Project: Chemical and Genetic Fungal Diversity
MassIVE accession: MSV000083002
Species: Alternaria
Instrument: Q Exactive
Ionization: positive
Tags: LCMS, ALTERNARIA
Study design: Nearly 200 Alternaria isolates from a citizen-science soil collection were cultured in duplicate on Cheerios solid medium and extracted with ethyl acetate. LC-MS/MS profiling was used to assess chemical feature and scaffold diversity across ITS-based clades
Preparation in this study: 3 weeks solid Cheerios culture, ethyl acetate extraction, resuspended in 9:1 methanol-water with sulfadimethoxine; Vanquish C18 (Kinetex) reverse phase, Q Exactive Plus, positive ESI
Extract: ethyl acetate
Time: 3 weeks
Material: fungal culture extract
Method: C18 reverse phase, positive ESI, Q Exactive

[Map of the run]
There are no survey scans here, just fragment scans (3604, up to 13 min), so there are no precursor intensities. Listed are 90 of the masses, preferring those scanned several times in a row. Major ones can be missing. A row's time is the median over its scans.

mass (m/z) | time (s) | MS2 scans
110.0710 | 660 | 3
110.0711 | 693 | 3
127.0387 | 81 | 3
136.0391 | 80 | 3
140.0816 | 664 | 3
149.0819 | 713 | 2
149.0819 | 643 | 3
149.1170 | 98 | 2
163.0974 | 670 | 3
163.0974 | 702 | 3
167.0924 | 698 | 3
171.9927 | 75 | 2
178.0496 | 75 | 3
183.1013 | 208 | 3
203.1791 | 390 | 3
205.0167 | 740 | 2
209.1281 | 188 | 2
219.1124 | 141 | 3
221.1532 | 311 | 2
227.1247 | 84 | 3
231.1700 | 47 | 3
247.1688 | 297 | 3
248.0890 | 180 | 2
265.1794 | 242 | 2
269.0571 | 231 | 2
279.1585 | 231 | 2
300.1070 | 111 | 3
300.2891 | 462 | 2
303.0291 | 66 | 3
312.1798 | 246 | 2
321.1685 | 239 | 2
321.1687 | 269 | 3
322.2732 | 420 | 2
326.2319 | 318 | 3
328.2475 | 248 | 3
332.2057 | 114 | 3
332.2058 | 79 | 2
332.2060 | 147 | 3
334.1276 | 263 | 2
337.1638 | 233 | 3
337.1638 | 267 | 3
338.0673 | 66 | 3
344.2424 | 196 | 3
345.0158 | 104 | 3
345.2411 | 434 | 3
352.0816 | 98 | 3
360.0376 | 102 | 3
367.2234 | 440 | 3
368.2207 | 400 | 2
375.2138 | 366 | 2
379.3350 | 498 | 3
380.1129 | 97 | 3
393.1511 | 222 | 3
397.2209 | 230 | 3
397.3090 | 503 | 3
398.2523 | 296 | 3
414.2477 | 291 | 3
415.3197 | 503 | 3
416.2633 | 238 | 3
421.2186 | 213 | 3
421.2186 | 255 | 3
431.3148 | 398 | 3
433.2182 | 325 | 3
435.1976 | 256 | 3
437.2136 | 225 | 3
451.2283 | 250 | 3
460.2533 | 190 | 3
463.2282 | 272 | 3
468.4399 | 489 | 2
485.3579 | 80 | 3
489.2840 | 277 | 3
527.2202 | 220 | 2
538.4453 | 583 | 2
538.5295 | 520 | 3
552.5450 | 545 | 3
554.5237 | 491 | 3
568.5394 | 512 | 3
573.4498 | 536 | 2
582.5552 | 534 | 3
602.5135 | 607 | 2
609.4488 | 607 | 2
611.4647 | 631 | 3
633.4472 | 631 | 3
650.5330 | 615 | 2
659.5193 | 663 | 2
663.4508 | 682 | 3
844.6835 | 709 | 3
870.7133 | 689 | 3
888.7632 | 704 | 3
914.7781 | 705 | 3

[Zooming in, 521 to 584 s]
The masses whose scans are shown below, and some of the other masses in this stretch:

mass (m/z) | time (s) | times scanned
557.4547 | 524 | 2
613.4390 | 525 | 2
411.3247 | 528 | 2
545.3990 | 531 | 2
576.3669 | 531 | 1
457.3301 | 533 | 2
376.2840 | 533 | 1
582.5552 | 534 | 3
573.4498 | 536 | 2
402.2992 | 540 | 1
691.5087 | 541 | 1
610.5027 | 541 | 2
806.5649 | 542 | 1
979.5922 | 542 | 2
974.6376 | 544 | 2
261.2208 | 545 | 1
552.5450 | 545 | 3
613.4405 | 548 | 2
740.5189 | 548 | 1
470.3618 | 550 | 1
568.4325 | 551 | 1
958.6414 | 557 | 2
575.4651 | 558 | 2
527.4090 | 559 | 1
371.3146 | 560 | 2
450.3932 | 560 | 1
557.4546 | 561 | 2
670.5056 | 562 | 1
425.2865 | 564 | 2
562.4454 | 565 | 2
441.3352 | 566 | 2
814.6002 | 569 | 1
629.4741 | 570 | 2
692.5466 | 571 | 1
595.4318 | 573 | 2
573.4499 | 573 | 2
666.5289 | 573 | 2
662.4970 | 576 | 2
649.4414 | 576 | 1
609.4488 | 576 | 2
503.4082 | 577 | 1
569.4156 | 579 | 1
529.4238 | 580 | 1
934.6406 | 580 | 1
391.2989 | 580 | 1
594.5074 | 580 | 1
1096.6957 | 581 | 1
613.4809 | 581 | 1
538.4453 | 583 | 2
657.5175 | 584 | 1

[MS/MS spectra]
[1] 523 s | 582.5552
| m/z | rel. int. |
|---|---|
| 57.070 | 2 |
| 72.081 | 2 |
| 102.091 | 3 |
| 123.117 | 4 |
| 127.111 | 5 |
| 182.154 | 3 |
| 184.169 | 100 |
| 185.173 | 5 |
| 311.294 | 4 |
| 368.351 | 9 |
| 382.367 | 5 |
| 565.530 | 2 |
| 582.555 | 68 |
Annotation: Best ion formula, uncertain: C35H72N3O3+. This scan alone may not settle the call. Confidence 0.72.
Annotated peaks:
m/z 582.555 C35H72N3O3+ precursor
m/z 382.367 C24H48NO2+
m/z 368.351 C23H46NO2+
m/z 184.169 C11H22NO+
m/z 127.111 C8H15O+

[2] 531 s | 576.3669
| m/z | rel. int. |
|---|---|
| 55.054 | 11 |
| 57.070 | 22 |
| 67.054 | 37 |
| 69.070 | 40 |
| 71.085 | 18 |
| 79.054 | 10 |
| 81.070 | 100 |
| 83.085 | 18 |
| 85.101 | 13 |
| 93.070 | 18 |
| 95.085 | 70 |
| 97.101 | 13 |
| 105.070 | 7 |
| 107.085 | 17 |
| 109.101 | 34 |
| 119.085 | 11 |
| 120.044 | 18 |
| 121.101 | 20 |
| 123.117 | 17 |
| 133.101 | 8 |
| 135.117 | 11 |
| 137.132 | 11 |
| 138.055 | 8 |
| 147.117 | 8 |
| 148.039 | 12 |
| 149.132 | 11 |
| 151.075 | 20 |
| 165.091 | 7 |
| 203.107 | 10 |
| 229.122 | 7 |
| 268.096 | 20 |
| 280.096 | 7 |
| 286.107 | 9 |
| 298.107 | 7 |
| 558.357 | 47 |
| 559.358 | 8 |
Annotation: Formula only (level 4): ion C36H50NO5+; adduct uncertain.
Annotated peaks:
m/z 558.357 C36H48NO4+ (H2O lost)
m/z 298.107 C17H16NO4+
m/z 286.107 C16H16NO4+
m/z 280.096 C17H14NO3+
m/z 268.096 C16H14NO3+
m/z 229.122 C15H17O2+
m/z 203.107 C13H15O2+
m/z 165.091 C10H13O2+
m/z 151.075 C9H11O2+
m/z 149.132 C11H17+
m/z 148.039 C8H6NO2+
m/z 138.055 C7H8NO2+
m/z 137.132 C10H17+
m/z 135.117 C10H15+
m/z 123.117 C9H15+
m/z 120.044 C7H6NO+
m/z 119.085 C9H11+
m/z 109.101 C8H13+
m/z 107.085 C8H11+
m/z 105.070 C8H9+
m/z 97.101 C7H13+
m/z 95.085 C7H11+
m/z 93.070 C7H9+
m/z 85.101 C6H13+
m/z 83.085 C6H11+
m/z 81.070 C6H9+
m/z 79.054 C6H7+
m/z 71.085 C5H11+
m/z 69.070 C5H9+
m/z 67.054 C5H7+
m/z 57.070 C4H9+
m/z 55.054 C4H7+

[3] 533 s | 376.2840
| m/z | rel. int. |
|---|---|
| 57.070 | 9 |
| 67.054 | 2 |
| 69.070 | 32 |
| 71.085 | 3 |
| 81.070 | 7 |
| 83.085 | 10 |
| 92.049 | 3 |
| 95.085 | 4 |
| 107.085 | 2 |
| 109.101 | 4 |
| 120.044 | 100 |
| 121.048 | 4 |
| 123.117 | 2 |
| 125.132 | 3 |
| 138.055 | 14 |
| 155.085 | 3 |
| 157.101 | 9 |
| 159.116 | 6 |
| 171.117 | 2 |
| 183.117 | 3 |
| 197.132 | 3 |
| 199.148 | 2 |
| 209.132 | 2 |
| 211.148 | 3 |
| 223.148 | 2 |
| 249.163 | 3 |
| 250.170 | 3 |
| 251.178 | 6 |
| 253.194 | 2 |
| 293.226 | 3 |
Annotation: Composition C23H38NO3+; not identified further. Confidence 1.00. Class: Benzene and substituted derivatives.
Annotated peaks:
m/z 159.116 C12H15+
m/z 157.101 C12H13+
m/z 138.055 C7H8NO2+
m/z 120.044 C7H6NO+
m/z 109.101 C8H13+
m/z 95.085 C7H11+
m/z 83.085 C6H11+
m/z 81.070 C6H9+
m/z 69.070 C5H9+
m/z 57.070 C4H9+

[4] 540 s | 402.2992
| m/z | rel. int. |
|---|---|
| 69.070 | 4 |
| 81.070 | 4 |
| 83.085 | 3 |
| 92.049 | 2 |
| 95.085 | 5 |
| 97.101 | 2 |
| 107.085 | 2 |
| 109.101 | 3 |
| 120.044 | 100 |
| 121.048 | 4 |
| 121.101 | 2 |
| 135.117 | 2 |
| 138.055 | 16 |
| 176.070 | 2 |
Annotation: Composition C25H40NO3+; not identified further. Confidence 1.00.
Annotated peaks:
m/z 138.055 C7H8NO2+
m/z 120.044 C7H6NO+
m/z 95.085 C7H11+
m/z 81.070 C6H9+

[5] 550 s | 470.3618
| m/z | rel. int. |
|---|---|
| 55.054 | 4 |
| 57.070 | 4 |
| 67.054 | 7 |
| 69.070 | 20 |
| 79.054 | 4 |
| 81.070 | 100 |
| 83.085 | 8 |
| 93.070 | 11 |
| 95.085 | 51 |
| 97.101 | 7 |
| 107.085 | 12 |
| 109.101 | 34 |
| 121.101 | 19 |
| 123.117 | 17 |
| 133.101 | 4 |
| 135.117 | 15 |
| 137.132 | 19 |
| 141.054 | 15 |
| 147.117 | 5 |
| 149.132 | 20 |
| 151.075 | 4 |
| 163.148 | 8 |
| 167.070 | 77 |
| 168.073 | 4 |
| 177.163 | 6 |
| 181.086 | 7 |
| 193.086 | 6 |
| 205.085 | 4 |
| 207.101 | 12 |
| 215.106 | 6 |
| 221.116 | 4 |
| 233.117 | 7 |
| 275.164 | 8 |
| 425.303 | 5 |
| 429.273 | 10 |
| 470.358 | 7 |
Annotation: Composition C30H48NO3+; not identified further. Confidence 1.00.
Annotated peaks:
m/z 470.358 C30H48NO3+ precursor
m/z 425.303 C28H41O3+ (C2H7N lost)
m/z 275.164 C17H23O3+
m/z 233.117 C14H17O3+
m/z 215.106 C14H15O2+
m/z 207.101 C12H15O3+
m/z 205.085 C12H13O3+
m/z 193.086 C11H13O3+
m/z 181.086 C10H13O3+
m/z 177.163 C13H21+
m/z 167.070 C9H11O3+
m/z 163.148 C12H19+
m/z 151.075 C9H11O2+
m/z 149.132 C11H17+
m/z 141.054 C7H9O3+
m/z 137.132 C10H17+
m/z 135.117 C10H15+
m/z 123.117 C9H15+
m/z 109.101 C8H13+
m/z 107.085 C8H11+
m/z 97.101 C7H13+
m/z 95.085 C7H11+
m/z 93.070 C7H9+
m/z 83.085 C6H11+
m/z 81.070 C6H9+
m/z 69.070 C5H9+
m/z 67.054 C5H7+
m/z 57.070 C4H9+

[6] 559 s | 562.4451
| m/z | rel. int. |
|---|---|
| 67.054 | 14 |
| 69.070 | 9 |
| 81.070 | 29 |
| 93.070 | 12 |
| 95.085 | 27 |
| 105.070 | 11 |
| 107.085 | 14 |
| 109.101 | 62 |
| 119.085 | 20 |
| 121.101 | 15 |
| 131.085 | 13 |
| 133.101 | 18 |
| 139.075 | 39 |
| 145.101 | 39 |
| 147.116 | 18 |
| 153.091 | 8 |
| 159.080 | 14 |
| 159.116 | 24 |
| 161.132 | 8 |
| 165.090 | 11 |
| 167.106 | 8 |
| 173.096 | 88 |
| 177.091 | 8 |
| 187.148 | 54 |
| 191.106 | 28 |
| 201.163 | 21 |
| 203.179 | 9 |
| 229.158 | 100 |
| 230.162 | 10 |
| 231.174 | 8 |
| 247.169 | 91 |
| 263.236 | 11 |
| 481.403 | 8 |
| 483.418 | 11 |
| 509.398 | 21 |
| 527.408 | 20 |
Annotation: C34H60NO5+; most likely C34H56O5 as [M+NH4]+. No structure assigned. Confidence 0.98.
Annotated peaks:
m/z 527.408 C34H55O4+ (H2O + NH3 lost)
m/z 509.398 C34H53O3+ (2 H2O + NH3 lost)
m/z 483.418 C33H55O2+ (CH5NO3 lost)
m/z 481.403 C33H53O2+
m/z 263.236 C18H31O+
m/z 247.169 C16H23O2+
m/z 231.174 C16H23O+
m/z 229.158 C16H21O+
m/z 203.179 C15H23+
m/z 201.163 C15H21+
m/z 191.106 C12H15O2+
m/z 187.148 C14H19+
m/z 177.091 C11H13O2+
m/z 173.096 C12H13O+
m/z 167.106 C10H15O2+
m/z 165.090 C10H13O2+
m/z 161.132 C12H17+
m/z 159.116 C12H15+
m/z 159.080 C11H11O+
m/z 153.091 C9H13O2+
m/z 145.101 C11H13+
m/z 139.075 C8H11O2+
m/z 131.085 C10H11+
m/z 119.085 C9H11+
m/z 109.101 C8H13+
m/z 107.085 C8H11+
m/z 105.070 C8H9+
m/z 95.085 C7H11+
m/z 93.070 C7H9+
m/z 81.070 C6H9+
m/z 69.070 C5H9+
m/z 67.054 C5H7+

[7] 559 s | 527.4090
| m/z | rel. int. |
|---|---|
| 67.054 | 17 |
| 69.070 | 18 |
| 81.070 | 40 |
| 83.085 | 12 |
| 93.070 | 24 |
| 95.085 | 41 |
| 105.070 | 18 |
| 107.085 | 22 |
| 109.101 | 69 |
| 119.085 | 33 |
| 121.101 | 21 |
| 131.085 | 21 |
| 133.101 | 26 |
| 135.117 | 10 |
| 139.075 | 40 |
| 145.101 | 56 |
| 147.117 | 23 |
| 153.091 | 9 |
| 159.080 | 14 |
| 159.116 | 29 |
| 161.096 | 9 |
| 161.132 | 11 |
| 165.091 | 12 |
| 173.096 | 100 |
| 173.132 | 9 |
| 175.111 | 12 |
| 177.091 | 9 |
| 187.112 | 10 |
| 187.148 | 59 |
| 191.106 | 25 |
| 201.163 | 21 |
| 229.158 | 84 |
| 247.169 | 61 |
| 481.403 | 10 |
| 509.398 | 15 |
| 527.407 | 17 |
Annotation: Composition C34H55O4+; not identified further. Confidence 0.96.
Annotated peaks:
m/z 527.407 C34H55O4+ precursor
m/z 509.398 C34H53O3+ (H2O lost)
m/z 481.403 C33H53O2+ (CH2O2 lost)
m/z 247.169 C16H23O2+
m/z 229.158 C16H21O+
m/z 201.163 C15H21+
m/z 191.106 C12H15O2+
m/z 187.148 C14H19+
m/z 187.112 C13H15O+
m/z 177.091 C11H13O2+
m/z 175.111 C12H15O+
m/z 173.132 C13H17+
m/z 173.096 C12H13O+
m/z 165.091 C10H13O2+
m/z 161.132 C12H17+
m/z 161.096 C11H13O+
m/z 159.116 C12H15+
m/z 159.080 C11H11O+
m/z 153.091 C9H13O2+
m/z 145.101 C11H13+
m/z 139.075 C8H11O2+
m/z 135.117 C10H15+
m/z 131.085 C10H11+
m/z 119.085 C9H11+
m/z 109.101 C8H13+
m/z 107.085 C8H11+
m/z 105.070 C8H9+
m/z 95.085 C7H11+
m/z 93.070 C7H9+
m/z 83.085 C6H11+
m/z 81.070 C6H9+
m/z 69.070 C5H9+
m/z 67.054 C5H7+

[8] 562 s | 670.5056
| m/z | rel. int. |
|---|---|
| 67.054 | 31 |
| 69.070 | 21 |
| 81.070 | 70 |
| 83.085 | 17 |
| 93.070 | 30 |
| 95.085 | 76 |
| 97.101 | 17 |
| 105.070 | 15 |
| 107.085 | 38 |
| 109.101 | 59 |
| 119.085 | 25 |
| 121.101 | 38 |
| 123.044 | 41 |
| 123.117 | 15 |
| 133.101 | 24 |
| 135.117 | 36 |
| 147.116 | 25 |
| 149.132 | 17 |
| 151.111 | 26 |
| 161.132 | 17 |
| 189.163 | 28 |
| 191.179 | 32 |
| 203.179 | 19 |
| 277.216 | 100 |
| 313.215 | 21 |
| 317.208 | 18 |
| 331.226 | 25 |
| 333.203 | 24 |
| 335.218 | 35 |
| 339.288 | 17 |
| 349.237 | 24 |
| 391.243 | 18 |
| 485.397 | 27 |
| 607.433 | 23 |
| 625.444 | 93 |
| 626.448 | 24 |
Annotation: By mass alone: 161.132 C12H17+, 151.111 C10H15O+, 149.132 C11H17+, 135.117 C10H15+, 123.117 C9H15+, 123.044 C7H7O2+, 119.085 C9H11+, 109.101 C8H13+, 107.085 C8H11+, 105.070 C8H9+, 97.101 C7H13+, 95.085 C7H11+, 93.070 C7H9+, 83.085 C6H11+, 81.070 C6H9+, 69.070 C5H9+, 67.054 C5H7+.

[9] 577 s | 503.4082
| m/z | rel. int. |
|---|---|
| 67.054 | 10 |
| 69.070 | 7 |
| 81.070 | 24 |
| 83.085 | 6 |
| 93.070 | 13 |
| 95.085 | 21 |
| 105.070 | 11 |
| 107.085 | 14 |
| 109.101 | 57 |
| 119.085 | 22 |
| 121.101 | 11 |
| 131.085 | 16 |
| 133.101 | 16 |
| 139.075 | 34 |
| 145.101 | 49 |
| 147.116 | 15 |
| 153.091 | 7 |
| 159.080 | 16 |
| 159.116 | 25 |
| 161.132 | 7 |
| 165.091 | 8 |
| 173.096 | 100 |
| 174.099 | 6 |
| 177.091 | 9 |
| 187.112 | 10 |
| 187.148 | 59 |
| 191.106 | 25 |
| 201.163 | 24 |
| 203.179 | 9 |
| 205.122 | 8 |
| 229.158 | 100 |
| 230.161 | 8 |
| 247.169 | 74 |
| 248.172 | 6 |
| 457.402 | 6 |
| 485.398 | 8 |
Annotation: Best ion formula, uncertain: C32H55O4+. Confidence 0.90.
Annotated peaks:
m/z 485.398 C32H53O3+ (H2O lost)
m/z 457.402 C31H53O2+ (CH2O2 lost)
m/z 247.169 C16H23O2+
m/z 229.158 C16H21O+
m/z 205.122 C13H17O2+
m/z 203.179 C15H23+
m/z 201.163 C15H21+
m/z 191.106 C12H15O2+
m/z 187.148 C14H19+
m/z 187.112 C13H15O+
m/z 177.091 C11H13O2+
m/z 173.096 C12H13O+
m/z 165.091 C10H13O2+
m/z 161.132 C12H17+
m/z 159.116 C12H15+
m/z 159.080 C11H11O+
m/z 153.091 C9H13O2+
m/z 145.101 C11H13+
m/z 139.075 C8H11O2+
m/z 131.085 C10H11+
m/z 119.085 C9H11+
m/z 109.101 C8H13+
m/z 107.085 C8H11+
m/z 105.070 C8H9+
m/z 95.085 C7H11+
m/z 93.070 C7H9+
m/z 83.085 C6H11+
m/z 81.070 C6H9+
m/z 69.070 C5H9+
m/z 67.054 C5H7+

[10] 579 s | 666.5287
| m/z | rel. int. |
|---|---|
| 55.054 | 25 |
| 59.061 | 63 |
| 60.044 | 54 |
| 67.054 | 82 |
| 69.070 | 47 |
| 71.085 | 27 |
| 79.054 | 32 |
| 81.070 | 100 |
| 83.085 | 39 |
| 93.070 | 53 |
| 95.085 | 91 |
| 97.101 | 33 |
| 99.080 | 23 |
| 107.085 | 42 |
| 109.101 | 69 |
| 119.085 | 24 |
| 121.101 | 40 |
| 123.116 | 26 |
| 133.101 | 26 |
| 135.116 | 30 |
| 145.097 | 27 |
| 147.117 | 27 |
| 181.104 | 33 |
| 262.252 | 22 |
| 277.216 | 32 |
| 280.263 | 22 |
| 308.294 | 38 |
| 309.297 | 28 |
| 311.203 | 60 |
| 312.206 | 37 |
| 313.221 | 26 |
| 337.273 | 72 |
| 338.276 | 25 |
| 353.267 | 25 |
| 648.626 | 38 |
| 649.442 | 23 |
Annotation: Best ion formula, uncertain: C39H72NO7+. This scan alone may not settle the call. Confidence 0.72.
Annotated peaks:
m/z 353.267 C21H37O4+
m/z 337.273 C21H37O3+
m/z 308.294 C20H38NO+
m/z 280.263 C18H34NO+
m/z 277.216 C18H29O2+
m/z 262.252 C18H32N+
m/z 135.116 C10H15+
m/z 123.116 C9H15+
m/z 119.085 C9H11+
m/z 109.101 C8H13+
m/z 107.085 C8H11+
m/z 99.080 C6H11O+
m/z 97.101 C7H13+
m/z 95.085 C7H11+
m/z 93.070 C7H9+
m/z 83.085 C6H11+
m/z 81.070 C6H9+
m/z 79.054 C6H7+
m/z 71.085 C5H11+
m/z 69.070 C5H9+
m/z 67.054 C5H7+
m/z 55.054 C4H7+

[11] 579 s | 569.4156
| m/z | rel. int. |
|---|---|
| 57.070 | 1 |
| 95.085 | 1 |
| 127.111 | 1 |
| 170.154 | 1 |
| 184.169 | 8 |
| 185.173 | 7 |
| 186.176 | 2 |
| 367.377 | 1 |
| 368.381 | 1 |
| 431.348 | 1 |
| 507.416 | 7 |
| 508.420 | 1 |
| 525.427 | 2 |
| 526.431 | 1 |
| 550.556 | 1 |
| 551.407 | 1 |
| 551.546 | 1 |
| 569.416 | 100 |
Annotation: Best ion formula, uncertain: C34H58NaO5+. Another ion of the same compound would help confirm this.

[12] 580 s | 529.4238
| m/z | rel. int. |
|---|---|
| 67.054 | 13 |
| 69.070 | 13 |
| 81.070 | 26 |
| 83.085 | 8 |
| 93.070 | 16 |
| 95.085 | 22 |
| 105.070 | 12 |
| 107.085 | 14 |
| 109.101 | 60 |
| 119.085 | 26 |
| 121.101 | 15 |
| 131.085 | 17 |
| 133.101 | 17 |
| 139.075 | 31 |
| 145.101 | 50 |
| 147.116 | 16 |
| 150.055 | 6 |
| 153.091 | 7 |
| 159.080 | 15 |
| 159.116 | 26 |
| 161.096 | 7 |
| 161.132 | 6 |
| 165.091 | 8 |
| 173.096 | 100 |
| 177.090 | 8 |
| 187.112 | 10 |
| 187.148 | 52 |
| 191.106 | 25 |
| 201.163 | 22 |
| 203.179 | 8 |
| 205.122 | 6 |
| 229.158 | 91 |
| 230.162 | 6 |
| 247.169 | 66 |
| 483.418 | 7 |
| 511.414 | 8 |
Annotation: Composition C34H57O4+; not identified further. Confidence 0.95.
Annotated peaks:
m/z 511.414 C34H55O3+ (H2O lost)
m/z 483.418 C33H55O2+ (CH2O2 lost)
m/z 247.169 C16H23O2+
m/z 229.158 C16H21O+
m/z 205.122 C13H17O2+
m/z 203.179 C15H23+
m/z 201.163 C15H21+
m/z 191.106 C12H15O2+
m/z 187.148 C14H19+
m/z 187.112 C13H15O+
m/z 177.090 C11H13O2+
m/z 173.096 C12H13O+
m/z 165.091 C10H13O2+
m/z 161.132 C12H17+
m/z 161.096 C11H13O+
m/z 159.116 C12H15+
m/z 159.080 C11H11O+
m/z 153.091 C9H13O2+
m/z 145.101 C11H13+
m/z 139.075 C8H11O2+
m/z 131.085 C10H11+
m/z 119.085 C9H11+
m/z 109.101 C8H13+
m/z 107.085 C8H11+
m/z 105.070 C8H9+
m/z 95.085 C7H11+
m/z 93.070 C7H9+
m/z 83.085 C6H11+
m/z 81.070 C6H9+
m/z 69.070 C5H9+
m/z 67.054 C5H7+

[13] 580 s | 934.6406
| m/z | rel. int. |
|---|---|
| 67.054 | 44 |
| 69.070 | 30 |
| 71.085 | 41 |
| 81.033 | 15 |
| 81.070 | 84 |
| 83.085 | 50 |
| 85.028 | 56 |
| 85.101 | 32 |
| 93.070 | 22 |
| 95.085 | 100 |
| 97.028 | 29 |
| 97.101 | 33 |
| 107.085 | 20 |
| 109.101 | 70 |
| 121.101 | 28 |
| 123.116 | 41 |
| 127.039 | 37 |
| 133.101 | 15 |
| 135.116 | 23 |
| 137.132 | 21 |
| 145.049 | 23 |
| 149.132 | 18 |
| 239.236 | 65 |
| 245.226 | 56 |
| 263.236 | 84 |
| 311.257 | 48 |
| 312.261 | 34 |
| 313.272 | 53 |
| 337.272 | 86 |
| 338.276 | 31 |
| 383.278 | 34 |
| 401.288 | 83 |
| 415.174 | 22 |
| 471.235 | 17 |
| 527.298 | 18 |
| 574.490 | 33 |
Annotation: [M+NH4]+ of C56H84O10; best candidate, uncertain: CC(C)(C)c1cc(CCC(=O)OCC(CO)(COC(=O)CCc2cc(C(C)(C)C)c(O)c(C(C)(C)C)c2)COC(=O)CCc2cc(C(C)(C)C)c(O)c(C(C)(C)C)c2)cc(C(C)(C)C)c1O. This scan alone may not settle the call. Confidence 0.55.
Ranked candidates for C56H84O10 [M+NH4]+:
CC(C)(C)c1cc(CCC(=O)OCC(CO)(COC(=O)CCc2cc(C(C)(C)C)c(O)c(C(C)(C)C)c2)COC(=O)CCc2cc(C(C)(C)C)c(O)c(C(C)(C)C)c2)cc(C(C)(C)C)c1O 0.55
other 0.45
Annotated peaks:
m/z 527.298 C31H43O7+
m/z 471.235 C27H35O7+
m/z 415.174 C23H27O7+
m/z 401.288 C22H41O6+
m/z 383.278 C22H39O5+
m/z 337.272 C21H37O3+
m/z 313.272 C19H37O3+
m/z 311.257 C19H35O3+
m/z 263.236 C18H31O+
m/z 245.226 C18H29+
m/z 239.236 C16H31O+
m/z 149.132 C11H17+
m/z 145.049 C6H9O4+
m/z 137.132 C10H17+
m/z 135.116 C10H15+
m/z 127.039 C6H7O3+
m/z 123.116 C9H15+
m/z 109.101 C8H13+
m/z 107.085 C8H11+
m/z 97.101 C7H13+
m/z 97.028 C5H5O2+
m/z 95.085 C7H11+
m/z 93.070 C7H9+
m/z 85.101 C6H13+
m/z 85.028 C4H5O2+
m/z 83.085 C6H11+
m/z 81.070 C6H9+
m/z 81.033 C5H5O+
m/z 71.085 C5H11+
m/z 69.070 C5H9+
m/z 67.054 C5H7+

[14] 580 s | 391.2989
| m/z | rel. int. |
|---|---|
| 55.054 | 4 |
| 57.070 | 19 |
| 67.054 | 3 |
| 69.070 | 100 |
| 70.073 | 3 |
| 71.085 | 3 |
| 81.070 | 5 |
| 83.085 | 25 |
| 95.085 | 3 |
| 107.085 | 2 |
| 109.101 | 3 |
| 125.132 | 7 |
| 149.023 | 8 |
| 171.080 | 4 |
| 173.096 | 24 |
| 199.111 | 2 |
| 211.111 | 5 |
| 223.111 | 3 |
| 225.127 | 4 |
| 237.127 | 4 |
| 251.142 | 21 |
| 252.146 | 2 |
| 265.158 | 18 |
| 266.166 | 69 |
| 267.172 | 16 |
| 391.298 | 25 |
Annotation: Candidate ion formulas, none certain: C28H39O+ 0.82. Under C28H39O+: assigned product ions: 265.158 C19H21O+, 251.142 C18H19O+, 237.127 C17H17O+, 211.111 C15H15O+, 173.096 C12H13O+, 125.132 C9H17+, 83.085 C6H11+, 81.070 C6H9+, 69.070 C5H9+, 57.070 C4H9+.

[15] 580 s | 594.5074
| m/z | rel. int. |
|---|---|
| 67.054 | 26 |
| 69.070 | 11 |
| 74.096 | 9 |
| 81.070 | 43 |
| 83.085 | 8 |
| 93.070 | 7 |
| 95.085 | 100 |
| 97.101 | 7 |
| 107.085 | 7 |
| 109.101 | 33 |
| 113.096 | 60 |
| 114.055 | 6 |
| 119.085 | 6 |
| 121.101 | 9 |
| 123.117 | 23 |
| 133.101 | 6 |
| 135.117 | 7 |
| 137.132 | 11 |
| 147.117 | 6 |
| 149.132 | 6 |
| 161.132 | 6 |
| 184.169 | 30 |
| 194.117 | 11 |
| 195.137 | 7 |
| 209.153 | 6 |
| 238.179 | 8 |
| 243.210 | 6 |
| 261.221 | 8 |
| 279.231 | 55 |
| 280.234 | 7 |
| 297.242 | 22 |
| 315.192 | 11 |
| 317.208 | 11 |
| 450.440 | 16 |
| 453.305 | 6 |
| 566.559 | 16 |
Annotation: Best ion formula, uncertain: C36H68NO5+. Confidence 0.52.
Annotated peaks:
m/z 297.242 C18H33O3+
m/z 279.231 C18H31O2+
m/z 261.221 C18H29O+
m/z 243.210 C18H27+
m/z 238.179 C14H24NO2+
m/z 209.153 C13H21O2+
m/z 195.137 C12H19O2+
m/z 194.117 C11H16NO2+
m/z 184.169 C11H22NO+
m/z 161.132 C12H17+
m/z 149.132 C11H17+
m/z 137.132 C10H17+
m/z 135.117 C10H15+
m/z 123.117 C9H15+
m/z 119.085 C9H11+
m/z 113.096 C7H13O+
m/z 109.101 C8H13+
m/z 107.085 C8H11+
m/z 97.101 C7H13+
m/z 95.085 C7H11+
m/z 93.070 C7H9+
m/z 83.085 C6H11+
m/z 81.070 C6H9+
m/z 69.070 C5H9+
m/z 67.054 C5H7+

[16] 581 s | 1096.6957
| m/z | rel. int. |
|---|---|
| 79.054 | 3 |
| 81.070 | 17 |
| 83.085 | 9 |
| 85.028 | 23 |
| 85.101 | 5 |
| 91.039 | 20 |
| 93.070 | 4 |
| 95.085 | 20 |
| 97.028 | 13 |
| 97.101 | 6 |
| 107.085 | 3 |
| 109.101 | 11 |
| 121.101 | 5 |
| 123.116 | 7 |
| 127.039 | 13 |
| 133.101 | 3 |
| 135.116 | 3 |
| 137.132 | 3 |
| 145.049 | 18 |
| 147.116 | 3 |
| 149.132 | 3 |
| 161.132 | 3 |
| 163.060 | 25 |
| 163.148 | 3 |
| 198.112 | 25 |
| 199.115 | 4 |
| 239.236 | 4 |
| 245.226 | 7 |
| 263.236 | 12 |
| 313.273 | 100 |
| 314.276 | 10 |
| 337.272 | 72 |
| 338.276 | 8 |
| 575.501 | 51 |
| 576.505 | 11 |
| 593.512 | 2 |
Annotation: By mass alone: 163.060 C6H11O5+, 145.049 C6H9O4+, 127.039 C6H7O3+, 123.116 C9H15+, 109.101 C8H13+, 97.101 C7H13+, 97.028 C5H5O2+, 95.085 C7H11+, 91.039 C3H7O3+, 85.101 C6H13+, 85.028 C4H5O2+, 83.085 C6H11+, 81.070 C6H9+. Often a marker: 163.060 (hexose oxonium); isomers are possible.

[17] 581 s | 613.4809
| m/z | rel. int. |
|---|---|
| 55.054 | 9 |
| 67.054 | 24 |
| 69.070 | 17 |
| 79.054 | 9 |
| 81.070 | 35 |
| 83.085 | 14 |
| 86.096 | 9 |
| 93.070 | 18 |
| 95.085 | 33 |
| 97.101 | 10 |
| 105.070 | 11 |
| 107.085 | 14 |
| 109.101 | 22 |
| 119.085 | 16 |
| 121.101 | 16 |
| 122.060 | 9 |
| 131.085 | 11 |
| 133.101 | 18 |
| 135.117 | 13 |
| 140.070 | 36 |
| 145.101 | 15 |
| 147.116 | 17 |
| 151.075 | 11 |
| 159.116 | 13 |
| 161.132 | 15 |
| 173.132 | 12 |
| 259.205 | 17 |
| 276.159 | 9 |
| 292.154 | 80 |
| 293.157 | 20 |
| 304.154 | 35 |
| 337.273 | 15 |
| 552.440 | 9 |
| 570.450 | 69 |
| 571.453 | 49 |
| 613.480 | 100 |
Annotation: By mass alone: 173.132 C13H17+, 161.132 C12H17+, 159.116 C12H15+, 151.075 C9H11O2+, 145.101 C11H13+, 140.070 C7H10NO2+, 135.117 C10H15+, 131.085 C10H11+, 122.060 C7H8NO+, 119.085 C9H11+, 109.101 C8H13+, 107.085 C8H11+, 105.070 C8H9+, 97.101 C7H13+, 95.085 C7H11+, 93.070 C7H9+, 86.096 C5H12N+, 83.085 C6H11+, 81.070 C6H9+, 79.054 C6H7+, 69.070 C5H9+, 67.054 C5H7+, 55.054 C4H7+.

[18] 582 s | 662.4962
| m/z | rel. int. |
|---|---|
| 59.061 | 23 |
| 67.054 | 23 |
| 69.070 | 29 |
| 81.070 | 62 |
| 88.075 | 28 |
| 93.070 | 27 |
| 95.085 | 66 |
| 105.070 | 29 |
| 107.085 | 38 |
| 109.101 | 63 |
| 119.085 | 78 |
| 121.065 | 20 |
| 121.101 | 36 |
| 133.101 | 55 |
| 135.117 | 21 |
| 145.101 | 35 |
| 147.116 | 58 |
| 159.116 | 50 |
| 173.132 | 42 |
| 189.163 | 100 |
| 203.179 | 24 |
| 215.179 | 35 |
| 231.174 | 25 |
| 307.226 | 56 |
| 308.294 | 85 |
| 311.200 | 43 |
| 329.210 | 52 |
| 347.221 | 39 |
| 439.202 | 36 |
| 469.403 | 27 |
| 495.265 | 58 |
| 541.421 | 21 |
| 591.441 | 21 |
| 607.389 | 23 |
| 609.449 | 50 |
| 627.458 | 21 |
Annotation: Neutral losses: H2O + NH3 to 627.458. By mass alone: 173.132 C13H17+, 159.116 C12H15+, 145.101 C11H13+, 135.117 C10H15+, 121.065 C8H9O+, 119.085 C9H11+, 109.101 C8H13+, 107.085 C8H11+, 105.070 C8H9+, 95.085 C7H11+, 93.070 C7H9+, 88.075 C4H10NO+, 81.070 C6H9+, 69.070 C5H9+, 67.054 C5H7+, 59.061 C2H7N2+. Candidate ion formulas, none certain: C39H68NO7+ 0.38.

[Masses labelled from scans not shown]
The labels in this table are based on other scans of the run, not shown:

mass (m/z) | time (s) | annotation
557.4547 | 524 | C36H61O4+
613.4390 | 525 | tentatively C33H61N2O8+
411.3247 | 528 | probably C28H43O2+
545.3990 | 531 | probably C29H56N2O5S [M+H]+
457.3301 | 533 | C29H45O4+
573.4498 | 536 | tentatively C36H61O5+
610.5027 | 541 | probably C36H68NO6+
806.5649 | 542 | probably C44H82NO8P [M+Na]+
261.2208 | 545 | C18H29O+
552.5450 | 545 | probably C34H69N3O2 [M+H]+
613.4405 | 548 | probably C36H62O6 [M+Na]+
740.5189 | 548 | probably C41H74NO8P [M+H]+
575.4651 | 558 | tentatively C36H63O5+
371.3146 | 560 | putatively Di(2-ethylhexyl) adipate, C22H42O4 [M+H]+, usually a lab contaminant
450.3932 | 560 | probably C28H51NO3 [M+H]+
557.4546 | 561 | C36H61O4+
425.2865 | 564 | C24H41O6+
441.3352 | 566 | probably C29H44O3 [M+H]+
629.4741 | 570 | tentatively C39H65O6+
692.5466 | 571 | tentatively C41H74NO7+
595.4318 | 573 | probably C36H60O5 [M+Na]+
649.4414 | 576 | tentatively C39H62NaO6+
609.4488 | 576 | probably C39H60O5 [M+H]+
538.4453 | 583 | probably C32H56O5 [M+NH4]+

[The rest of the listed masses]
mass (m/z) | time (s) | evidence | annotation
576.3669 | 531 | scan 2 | C36H50NO5+
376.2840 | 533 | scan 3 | C23H38NO3+
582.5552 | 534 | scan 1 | tentatively C35H72N3O3+
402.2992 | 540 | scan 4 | C25H40NO3+
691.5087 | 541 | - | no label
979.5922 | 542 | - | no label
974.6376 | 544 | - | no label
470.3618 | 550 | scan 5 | C30H48NO3+
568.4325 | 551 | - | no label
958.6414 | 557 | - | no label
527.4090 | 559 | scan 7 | C34H55O4+
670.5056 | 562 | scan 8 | no label
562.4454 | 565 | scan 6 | probably C34H56O5 [M+NH4]+
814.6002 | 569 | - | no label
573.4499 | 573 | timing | probably [M+H]+ of the molecule that gives 595.4318 (C36H60O5)
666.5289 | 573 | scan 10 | tentatively C39H72NO7+
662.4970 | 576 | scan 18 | no label
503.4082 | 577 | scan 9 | tentatively C32H55O4+
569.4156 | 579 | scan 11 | tentatively C34H58NaO5+
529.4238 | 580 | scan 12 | C34H57O4+
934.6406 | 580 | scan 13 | tentatively CC(C)(C)c1cc(CCC(=O)OCC(CO)(COC(=O)CCc2cc(C(C)(C)C)c(O)c(C(C)(C)C)c2)COC(=O)CCc2cc(C(C)(C)C)c(O)c(C(C)(C)C)c2)cc(C(C)(C)C)c1O, C56H84O10 [M+NH4]+, usually a lab contaminant
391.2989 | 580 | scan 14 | no label
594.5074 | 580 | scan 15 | tentatively C36H68NO5+
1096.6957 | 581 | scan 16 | no label
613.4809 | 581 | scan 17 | no label
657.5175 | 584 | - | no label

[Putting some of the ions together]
- At 573 s, 2 masses probably come from one molecule, C36H60O5: 595.4318 [M+Na]+ and 573.4499 [M+H]+.